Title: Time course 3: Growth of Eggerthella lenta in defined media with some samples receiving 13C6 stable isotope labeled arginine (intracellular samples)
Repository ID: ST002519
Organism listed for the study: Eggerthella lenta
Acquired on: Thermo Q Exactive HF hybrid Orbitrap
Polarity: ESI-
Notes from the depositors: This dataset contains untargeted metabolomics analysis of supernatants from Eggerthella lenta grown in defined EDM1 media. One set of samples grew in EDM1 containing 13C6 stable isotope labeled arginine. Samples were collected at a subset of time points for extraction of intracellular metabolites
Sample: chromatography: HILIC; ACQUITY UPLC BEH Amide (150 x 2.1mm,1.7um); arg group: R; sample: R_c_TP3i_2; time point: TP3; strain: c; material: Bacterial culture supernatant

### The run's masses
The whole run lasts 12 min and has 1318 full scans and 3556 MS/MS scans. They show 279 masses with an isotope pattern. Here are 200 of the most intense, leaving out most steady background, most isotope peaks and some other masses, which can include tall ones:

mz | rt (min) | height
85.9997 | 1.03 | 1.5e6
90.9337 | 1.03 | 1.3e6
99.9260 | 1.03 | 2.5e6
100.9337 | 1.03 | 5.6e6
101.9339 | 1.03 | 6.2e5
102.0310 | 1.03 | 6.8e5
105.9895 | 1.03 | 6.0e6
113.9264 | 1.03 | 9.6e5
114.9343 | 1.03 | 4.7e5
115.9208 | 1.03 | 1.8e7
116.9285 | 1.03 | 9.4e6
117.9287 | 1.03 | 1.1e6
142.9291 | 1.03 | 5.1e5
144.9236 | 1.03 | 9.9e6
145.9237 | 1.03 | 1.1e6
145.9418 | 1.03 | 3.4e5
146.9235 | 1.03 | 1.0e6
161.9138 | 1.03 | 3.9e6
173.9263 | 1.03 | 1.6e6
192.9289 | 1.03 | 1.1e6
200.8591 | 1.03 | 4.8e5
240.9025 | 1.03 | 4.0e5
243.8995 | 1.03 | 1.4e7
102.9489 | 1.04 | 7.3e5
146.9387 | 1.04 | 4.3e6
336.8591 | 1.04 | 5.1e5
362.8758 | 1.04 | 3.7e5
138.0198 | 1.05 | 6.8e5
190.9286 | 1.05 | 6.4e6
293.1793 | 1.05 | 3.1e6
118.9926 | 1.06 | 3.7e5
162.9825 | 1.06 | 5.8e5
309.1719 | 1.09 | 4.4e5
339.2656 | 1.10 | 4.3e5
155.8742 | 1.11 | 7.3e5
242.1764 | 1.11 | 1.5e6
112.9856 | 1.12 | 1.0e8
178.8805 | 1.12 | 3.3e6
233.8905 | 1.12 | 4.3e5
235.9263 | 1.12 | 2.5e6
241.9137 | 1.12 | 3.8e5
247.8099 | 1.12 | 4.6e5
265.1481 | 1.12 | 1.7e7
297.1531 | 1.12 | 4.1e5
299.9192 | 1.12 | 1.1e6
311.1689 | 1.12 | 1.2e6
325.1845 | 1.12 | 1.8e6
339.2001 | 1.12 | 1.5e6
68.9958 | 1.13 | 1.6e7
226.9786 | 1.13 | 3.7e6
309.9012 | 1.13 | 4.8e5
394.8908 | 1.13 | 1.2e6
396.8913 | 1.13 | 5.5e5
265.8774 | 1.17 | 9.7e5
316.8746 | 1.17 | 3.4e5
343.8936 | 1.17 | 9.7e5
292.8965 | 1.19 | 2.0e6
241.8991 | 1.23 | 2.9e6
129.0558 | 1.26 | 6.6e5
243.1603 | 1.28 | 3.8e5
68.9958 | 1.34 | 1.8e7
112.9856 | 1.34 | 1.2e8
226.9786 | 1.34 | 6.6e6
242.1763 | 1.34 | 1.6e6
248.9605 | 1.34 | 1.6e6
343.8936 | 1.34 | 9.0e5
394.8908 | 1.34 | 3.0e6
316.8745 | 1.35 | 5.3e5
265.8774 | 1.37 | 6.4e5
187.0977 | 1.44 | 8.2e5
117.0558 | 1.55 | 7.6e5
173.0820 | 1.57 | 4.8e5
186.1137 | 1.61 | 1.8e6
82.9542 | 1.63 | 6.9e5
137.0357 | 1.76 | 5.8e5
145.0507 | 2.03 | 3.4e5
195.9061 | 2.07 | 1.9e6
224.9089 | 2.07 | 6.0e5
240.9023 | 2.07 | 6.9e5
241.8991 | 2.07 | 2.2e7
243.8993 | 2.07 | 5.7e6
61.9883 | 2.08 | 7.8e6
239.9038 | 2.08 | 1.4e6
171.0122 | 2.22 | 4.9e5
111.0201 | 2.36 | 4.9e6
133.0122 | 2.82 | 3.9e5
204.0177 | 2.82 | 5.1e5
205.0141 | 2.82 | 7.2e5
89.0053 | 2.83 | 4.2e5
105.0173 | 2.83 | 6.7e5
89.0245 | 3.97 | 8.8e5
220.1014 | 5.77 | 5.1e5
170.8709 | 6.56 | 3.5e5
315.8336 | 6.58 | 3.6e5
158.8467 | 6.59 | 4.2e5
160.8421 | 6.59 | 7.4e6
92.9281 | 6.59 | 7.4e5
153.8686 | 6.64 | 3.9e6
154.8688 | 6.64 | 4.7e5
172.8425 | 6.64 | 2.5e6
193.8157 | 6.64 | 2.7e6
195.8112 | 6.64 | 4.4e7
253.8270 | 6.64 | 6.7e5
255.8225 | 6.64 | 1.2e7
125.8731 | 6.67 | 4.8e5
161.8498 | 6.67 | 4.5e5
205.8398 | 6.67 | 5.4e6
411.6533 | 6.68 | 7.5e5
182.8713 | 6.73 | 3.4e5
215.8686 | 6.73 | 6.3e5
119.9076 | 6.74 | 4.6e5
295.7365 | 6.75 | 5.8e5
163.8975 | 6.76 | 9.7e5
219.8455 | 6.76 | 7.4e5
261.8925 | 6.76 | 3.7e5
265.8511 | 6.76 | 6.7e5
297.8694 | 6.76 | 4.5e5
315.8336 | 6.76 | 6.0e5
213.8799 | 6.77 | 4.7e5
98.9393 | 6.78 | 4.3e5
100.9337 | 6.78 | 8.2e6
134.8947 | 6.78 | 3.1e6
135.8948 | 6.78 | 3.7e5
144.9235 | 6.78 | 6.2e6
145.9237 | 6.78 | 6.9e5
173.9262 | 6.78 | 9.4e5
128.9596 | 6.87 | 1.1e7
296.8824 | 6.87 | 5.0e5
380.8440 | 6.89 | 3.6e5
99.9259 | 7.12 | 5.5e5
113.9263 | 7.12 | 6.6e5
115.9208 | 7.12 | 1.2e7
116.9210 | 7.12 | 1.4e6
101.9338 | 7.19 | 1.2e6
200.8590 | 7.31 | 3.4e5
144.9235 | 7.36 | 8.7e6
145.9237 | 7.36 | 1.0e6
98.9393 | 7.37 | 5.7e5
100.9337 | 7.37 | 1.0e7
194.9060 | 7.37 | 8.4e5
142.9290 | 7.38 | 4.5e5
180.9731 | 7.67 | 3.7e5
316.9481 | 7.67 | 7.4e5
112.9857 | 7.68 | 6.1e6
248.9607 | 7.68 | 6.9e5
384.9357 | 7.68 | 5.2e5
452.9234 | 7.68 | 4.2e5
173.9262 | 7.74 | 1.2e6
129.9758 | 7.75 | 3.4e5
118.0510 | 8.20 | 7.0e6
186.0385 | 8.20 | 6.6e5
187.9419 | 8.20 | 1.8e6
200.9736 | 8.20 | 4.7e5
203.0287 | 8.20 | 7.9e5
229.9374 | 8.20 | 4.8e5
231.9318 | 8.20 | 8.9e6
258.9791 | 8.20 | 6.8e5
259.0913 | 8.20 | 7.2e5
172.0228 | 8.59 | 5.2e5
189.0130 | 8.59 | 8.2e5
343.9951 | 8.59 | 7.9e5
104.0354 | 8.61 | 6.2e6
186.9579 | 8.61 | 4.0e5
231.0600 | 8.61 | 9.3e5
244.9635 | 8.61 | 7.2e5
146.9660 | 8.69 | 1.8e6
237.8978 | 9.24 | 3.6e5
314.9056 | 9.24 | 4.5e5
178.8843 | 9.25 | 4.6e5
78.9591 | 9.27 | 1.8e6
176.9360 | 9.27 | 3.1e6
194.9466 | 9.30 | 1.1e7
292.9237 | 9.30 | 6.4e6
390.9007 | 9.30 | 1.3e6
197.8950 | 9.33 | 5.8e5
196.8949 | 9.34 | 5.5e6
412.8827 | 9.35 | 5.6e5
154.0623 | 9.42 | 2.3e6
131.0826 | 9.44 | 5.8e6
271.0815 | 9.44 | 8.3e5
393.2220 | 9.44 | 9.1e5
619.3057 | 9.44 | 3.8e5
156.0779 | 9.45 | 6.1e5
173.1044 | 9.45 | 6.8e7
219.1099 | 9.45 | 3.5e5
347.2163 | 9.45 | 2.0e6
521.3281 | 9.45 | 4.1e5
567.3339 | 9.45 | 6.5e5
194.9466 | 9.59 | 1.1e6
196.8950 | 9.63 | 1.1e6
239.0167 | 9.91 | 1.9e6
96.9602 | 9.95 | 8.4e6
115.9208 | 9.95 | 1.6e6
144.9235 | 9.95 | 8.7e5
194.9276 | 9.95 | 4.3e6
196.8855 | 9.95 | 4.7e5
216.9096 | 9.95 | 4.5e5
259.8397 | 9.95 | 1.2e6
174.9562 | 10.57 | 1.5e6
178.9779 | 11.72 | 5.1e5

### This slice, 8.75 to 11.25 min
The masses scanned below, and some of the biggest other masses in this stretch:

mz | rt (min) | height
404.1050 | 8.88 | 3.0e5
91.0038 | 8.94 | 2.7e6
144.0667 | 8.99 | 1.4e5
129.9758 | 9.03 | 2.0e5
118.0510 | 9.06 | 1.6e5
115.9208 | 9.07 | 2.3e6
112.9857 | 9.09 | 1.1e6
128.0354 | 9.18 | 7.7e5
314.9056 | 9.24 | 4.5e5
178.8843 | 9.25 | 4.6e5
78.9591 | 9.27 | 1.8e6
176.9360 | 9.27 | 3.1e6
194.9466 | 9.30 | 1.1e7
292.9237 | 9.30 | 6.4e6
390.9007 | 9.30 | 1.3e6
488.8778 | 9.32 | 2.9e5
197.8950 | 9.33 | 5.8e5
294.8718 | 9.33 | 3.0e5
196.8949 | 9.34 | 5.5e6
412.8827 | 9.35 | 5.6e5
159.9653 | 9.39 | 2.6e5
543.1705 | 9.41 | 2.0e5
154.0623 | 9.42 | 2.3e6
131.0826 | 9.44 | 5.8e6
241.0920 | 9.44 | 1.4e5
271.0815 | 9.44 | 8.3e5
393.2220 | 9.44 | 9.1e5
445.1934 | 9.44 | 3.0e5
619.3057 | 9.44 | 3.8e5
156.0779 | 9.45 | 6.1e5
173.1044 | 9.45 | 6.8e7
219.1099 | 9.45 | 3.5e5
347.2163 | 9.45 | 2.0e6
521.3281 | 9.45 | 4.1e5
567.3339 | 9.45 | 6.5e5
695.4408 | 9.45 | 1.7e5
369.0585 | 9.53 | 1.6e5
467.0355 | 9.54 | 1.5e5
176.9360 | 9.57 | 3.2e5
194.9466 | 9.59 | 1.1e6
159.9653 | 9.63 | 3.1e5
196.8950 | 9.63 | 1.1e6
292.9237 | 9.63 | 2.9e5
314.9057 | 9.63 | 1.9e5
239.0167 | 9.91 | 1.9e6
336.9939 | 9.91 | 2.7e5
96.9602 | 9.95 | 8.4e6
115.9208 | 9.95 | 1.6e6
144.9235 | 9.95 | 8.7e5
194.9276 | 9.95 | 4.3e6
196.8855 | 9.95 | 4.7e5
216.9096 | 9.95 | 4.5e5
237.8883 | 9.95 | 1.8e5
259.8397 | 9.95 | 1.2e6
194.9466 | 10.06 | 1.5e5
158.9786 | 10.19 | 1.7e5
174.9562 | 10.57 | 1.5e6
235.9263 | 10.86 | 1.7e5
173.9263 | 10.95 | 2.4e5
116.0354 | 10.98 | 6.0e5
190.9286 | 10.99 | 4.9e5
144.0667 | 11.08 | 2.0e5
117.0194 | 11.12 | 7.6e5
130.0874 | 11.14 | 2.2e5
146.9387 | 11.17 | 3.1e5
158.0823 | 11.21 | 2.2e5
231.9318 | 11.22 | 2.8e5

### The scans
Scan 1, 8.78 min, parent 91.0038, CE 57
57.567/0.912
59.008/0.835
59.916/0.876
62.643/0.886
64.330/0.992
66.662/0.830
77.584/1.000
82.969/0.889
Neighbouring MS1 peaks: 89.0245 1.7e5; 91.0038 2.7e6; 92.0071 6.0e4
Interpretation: Best ion formula, uncertain: C2H3O4-. Some main peaks are unassigned, so the spectrum may be mixed.

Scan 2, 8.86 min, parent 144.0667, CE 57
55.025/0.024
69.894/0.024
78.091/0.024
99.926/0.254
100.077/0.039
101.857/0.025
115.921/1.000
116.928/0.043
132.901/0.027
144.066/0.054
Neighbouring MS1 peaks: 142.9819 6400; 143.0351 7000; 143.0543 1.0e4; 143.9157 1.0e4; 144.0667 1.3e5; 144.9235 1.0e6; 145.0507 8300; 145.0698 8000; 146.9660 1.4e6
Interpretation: Best ion formula, uncertain: C6H10NO3-. A better scan would help confirm this. Some main peaks are unassigned, so the spectrum may be mixed.

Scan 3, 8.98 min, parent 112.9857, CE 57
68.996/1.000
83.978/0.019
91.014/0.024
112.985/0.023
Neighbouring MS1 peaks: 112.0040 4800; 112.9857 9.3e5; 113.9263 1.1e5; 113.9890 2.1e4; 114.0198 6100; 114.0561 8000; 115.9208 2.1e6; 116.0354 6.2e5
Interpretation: Tentatively Trifluoroacetic acid, O=C(O)C(F)(F)F (C2HF3O2, [M-H]-). Estimated probability 0.63. Likely class: Carboxylic acids and derivatives.
Candidates for C2HF3O2 [M-H]-, with the chance of each:
Trifluoroacetic acid, O=C(O)C(F)(F)F 63%
2,2-difluoro-2-hydroxyacetyl fluoride, O=C(F)C(O)(F)F 7%
3,3,4-trifluorodioxetane, FC1OOC1(F)F 4%
something else 26%

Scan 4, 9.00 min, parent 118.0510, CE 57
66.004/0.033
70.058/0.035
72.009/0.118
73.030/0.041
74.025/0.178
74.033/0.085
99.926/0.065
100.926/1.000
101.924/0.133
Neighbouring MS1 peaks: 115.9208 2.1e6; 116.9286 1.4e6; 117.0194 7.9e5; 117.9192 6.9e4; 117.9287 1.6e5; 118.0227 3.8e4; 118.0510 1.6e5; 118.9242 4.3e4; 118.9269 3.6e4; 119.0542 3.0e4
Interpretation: Unknown. The spectrum may be mixed.

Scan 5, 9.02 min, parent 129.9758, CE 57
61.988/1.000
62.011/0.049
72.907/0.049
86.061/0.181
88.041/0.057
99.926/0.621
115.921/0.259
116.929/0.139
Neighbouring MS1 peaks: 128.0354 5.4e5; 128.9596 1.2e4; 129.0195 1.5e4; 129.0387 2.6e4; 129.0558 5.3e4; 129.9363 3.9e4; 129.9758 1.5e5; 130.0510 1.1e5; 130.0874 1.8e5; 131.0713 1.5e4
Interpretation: Not annotated. The spectrum may be mixed.

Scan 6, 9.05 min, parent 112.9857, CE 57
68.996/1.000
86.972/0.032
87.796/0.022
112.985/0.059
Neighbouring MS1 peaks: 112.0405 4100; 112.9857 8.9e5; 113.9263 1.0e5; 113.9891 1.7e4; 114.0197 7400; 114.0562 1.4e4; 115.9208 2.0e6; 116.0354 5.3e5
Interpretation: Likely Trifluoroacetic acid, O=C(O)C(F)(F)F (C2HF3O2, [M-H]-). A better scan would help confirm this. Estimated probability 0.76.
Candidates for C2HF3O2 [M-H]-, with the chance of each:
Trifluoroacetic acid, O=C(O)C(F)(F)F 76%
something else 24%

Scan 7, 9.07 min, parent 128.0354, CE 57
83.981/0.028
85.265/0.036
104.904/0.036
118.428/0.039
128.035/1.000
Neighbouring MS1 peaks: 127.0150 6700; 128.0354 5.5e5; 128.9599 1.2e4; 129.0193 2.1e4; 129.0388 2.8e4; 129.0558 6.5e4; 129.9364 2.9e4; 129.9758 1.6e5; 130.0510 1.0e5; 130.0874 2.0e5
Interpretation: Best ion formula, uncertain: C5H6NO3-.

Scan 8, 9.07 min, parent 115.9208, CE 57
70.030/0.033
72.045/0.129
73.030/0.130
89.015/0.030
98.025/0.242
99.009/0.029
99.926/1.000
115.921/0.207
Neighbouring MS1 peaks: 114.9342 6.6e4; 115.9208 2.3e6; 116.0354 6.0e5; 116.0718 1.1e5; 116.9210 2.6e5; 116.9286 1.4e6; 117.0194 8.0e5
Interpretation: No confident match or formula.

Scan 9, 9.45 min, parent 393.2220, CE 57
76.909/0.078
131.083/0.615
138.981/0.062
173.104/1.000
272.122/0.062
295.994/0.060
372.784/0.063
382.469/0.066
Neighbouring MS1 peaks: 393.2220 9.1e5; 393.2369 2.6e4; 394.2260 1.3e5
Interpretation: Composition C13H29N8O6-; not identified further. This ion alone may not settle the call. Estimated probability 0.98.

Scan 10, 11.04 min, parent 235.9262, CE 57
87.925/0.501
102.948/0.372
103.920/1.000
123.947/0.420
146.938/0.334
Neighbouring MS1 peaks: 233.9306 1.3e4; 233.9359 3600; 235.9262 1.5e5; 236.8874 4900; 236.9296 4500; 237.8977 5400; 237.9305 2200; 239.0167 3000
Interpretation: Reads as inorganic or metal-containing ion. Estimated probability 0.80.

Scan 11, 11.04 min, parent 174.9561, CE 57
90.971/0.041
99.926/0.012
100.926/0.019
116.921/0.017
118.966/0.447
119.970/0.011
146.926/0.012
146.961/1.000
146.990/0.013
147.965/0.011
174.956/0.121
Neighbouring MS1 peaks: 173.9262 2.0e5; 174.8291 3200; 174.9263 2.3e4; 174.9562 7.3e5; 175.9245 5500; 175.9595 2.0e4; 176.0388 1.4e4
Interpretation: Probably not a sample metabolite as such: calcium adduct ion, CaC3H3O6-. Estimated probability 0.89.

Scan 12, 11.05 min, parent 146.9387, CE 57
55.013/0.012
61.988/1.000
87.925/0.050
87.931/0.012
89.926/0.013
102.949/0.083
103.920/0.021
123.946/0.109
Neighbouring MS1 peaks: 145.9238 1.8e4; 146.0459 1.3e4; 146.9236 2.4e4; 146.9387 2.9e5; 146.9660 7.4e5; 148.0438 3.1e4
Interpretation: Reads as inorganic or metal-containing ion. Estimated probability 0.80. The spectrum may be mixed.

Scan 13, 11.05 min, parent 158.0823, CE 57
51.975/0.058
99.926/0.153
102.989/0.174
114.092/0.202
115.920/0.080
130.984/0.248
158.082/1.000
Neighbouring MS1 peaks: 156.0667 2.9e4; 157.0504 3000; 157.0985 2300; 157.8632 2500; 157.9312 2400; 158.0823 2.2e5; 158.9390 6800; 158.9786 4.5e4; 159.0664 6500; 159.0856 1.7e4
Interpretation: C7H12NO3-; most likely C7H13NO3 as [M-H]-. No structure assigned.

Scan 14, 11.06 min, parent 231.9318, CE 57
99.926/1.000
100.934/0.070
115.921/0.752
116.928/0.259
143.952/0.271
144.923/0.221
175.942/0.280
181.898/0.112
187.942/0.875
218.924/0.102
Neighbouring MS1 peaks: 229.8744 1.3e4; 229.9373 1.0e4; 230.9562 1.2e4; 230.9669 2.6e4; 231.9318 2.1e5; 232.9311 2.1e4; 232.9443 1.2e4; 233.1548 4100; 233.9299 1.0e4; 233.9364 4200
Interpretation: Reads as inorganic or metal-containing ion. Estimated probability 0.80.

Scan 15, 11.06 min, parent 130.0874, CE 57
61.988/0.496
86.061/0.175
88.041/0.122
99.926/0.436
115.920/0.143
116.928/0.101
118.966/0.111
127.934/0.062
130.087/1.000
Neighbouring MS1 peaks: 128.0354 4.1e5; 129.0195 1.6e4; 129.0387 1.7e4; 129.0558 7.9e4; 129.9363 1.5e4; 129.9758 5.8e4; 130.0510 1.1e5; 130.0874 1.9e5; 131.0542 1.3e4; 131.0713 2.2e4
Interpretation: Best ion formula, uncertain: C6H12NO2-. The spectrum may be mixed.

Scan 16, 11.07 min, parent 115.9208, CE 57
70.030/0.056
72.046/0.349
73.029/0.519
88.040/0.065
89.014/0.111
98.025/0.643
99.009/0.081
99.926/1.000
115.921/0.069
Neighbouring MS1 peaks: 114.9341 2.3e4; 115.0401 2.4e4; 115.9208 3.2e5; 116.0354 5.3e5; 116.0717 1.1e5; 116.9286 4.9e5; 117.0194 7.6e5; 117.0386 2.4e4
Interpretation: No confident match or formula. The spectrum may be mixed.

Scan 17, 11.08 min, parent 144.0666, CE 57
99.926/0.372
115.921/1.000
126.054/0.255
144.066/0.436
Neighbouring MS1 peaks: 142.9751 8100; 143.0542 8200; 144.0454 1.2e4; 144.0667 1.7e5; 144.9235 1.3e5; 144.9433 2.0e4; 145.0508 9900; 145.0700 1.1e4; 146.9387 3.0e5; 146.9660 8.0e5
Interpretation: Composition C6H10NO3-; not identified further. A better scan would help confirm this.

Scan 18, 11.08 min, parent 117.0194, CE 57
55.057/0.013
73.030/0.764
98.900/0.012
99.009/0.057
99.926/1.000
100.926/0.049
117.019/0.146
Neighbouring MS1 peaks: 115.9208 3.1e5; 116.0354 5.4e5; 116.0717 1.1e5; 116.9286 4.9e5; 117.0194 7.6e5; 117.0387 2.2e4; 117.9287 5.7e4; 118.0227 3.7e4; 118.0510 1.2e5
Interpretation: Fragment formulas: 99.009 C4H3O3-, 73.030 C3H5O2-. Likely Succinic acid, O=C(O)CCC(=O)O (C4H6O4, [M-H]-).

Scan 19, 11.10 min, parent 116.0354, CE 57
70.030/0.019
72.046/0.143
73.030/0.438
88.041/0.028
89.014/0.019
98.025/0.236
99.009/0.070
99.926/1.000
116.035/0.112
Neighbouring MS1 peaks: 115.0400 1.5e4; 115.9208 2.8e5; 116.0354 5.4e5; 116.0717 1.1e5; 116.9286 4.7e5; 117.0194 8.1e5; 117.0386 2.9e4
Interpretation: Composition C4H6NO3-; not identified further.

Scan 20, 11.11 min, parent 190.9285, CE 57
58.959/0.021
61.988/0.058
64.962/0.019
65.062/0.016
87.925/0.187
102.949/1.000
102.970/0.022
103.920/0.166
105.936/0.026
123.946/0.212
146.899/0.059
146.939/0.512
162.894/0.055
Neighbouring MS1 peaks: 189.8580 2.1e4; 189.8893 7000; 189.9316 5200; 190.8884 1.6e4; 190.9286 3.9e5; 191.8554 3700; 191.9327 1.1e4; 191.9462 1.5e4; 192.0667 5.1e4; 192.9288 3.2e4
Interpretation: Reads as inorganic or metal-containing ion. Estimated probability 0.80.

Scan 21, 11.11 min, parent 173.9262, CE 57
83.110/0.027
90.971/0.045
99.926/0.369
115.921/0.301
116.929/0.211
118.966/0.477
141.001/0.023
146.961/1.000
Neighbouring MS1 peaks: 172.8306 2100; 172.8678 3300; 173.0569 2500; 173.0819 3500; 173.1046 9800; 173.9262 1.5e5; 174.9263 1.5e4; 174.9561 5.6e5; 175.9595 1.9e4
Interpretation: Reads as inorganic or metal-containing ion. Estimated probability 0.80.

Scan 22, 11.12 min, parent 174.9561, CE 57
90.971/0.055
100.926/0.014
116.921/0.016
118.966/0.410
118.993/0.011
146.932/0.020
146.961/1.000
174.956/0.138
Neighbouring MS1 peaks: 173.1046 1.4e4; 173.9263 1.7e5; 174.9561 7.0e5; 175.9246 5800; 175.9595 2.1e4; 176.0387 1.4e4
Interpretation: Probably not a sample metabolite as such: calcium adduct ion, CaC3H3O6-. Estimated probability 0.89.

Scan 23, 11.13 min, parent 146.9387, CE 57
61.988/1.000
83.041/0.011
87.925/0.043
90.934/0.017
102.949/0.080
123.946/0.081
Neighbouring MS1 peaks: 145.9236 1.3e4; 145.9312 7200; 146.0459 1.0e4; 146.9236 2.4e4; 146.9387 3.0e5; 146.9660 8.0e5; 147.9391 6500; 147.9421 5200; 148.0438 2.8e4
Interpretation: Reads as inorganic or metal-containing ion. Estimated probability 0.80. The spectrum may be mixed.

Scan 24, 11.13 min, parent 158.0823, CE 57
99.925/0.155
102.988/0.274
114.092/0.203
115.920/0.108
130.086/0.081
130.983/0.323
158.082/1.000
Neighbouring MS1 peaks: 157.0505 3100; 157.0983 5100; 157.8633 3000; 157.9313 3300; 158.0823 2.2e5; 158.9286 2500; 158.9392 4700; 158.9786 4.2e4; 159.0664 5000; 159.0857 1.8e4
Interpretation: C7H12NO3-; most likely C7H13NO3 as [M-H]-. No structure assigned.

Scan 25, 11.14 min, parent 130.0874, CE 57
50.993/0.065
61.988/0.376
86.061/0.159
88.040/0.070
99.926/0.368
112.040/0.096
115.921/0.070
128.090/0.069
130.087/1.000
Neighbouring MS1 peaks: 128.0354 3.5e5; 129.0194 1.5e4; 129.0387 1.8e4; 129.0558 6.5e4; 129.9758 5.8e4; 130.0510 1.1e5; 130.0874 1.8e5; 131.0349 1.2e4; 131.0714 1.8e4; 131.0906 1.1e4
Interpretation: Composition C6H12NO2-; not identified further. The spectrum may be mixed.

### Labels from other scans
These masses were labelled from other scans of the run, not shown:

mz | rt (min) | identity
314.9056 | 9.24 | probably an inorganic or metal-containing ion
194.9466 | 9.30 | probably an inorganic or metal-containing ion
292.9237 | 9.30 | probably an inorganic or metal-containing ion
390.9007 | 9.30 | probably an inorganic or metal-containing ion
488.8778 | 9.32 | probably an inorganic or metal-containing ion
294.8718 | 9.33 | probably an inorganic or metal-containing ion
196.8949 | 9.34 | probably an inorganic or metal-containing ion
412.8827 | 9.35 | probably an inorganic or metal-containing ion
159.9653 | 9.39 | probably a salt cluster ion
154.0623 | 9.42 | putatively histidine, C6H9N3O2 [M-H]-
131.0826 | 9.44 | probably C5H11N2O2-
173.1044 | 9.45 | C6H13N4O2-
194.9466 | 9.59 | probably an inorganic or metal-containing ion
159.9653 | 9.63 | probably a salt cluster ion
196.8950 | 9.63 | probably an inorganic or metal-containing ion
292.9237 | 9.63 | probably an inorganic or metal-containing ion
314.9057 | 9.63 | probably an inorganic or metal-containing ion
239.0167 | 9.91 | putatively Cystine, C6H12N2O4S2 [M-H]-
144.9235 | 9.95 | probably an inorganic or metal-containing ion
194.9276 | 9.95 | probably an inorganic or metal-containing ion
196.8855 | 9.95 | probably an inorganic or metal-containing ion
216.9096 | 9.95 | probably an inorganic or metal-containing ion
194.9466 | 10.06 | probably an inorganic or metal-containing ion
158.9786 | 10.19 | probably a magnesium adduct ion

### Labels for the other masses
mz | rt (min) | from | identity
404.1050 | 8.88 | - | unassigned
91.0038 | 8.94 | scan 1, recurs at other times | tentatively C2H3O4- (the spectrum may be mixed) (perhaps background, or a peak's tail)
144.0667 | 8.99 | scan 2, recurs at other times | tentatively C6H10NO3- (the spectrum may be mixed) (perhaps background, or a peak's tail)
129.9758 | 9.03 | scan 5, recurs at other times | unassigned (perhaps background, or a peak's tail)
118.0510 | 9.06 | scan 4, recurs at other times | unassigned (perhaps background, or a peak's tail)
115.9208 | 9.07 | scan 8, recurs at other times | unassigned (perhaps background, or a peak's tail)
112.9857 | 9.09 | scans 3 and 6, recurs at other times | likely Trifluoroacetic acid, C2HF3O2 [M-H]-, usually a lab contaminant (perhaps background, or a peak's tail)
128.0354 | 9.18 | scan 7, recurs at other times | tentatively C5H6NO3- (perhaps background, or a peak's tail)
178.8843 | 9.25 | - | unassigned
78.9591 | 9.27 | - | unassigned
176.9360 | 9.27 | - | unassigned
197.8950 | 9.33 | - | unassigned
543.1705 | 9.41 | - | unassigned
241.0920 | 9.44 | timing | probably [M-H+HCOONa]- of the molecule that gives 173.1044 (C6H14N4O2)
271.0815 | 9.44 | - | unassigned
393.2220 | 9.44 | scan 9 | probably C13H29N8O6-, which with 347.2163 and 695.4408 fits [M+HCOO]- of C12H28N8O4
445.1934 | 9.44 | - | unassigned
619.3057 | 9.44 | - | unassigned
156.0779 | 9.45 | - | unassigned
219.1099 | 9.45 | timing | probably [M+HCOO]- of the molecule that gives 173.1044 (C6H14N4O2)
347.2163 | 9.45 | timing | probably [M-H]- of the molecule that gives 393.2220 (C12H28N8O4)
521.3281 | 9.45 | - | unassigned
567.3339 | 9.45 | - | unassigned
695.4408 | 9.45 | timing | probably [2M-H]- of the molecule that gives 393.2220 (C12H28N8O4)
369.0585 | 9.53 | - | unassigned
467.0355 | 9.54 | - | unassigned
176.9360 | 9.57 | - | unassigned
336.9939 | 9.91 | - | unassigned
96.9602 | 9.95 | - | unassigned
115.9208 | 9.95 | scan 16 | unassigned
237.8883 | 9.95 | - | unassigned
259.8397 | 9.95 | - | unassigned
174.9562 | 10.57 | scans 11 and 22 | probably a calcium adduct ion
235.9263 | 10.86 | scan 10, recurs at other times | probably an inorganic or metal-containing ion (perhaps background, or a peak's tail)
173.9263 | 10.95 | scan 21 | probably an inorganic or metal-containing ion
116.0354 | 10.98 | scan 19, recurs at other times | probably C4H6NO3- (perhaps background, or a peak's tail)
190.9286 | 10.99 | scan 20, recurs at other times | probably an inorganic or metal-containing ion (perhaps background, or a peak's tail)
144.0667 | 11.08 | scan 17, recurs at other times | probably C6H10NO3- (perhaps background, or a peak's tail)
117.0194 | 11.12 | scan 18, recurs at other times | likely Succinic acid, C4H6O4 [M-H]- (perhaps background, or a peak's tail)
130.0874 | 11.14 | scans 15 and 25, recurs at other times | tentatively C6H12NO2- (the spectrum may be mixed) (perhaps background, or a peak's tail)
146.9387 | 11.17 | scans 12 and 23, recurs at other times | probably an inorganic or metal-containing ion (perhaps background, or a peak's tail)
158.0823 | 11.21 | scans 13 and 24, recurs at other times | probably C7H13NO3 [M-H]- (perhaps background, or a peak's tail)
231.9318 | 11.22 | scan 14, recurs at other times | probably an inorganic or metal-containing ion (perhaps background, or a peak's tail)

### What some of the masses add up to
- At 9.44 min, 3 masses probably come from one molecule, C12H28N8O4: 393.2220 [M+HCOO]-, 347.2163 [M-H]- and 695.4408 [2M-H]-.
- At 9.45 min, 3 masses probably come from one molecule, C6H14N4O2: 173.1044 [M-H]-, 219.1099 [M+HCOO]- and 241.0920 [M-H+HCOONa]-.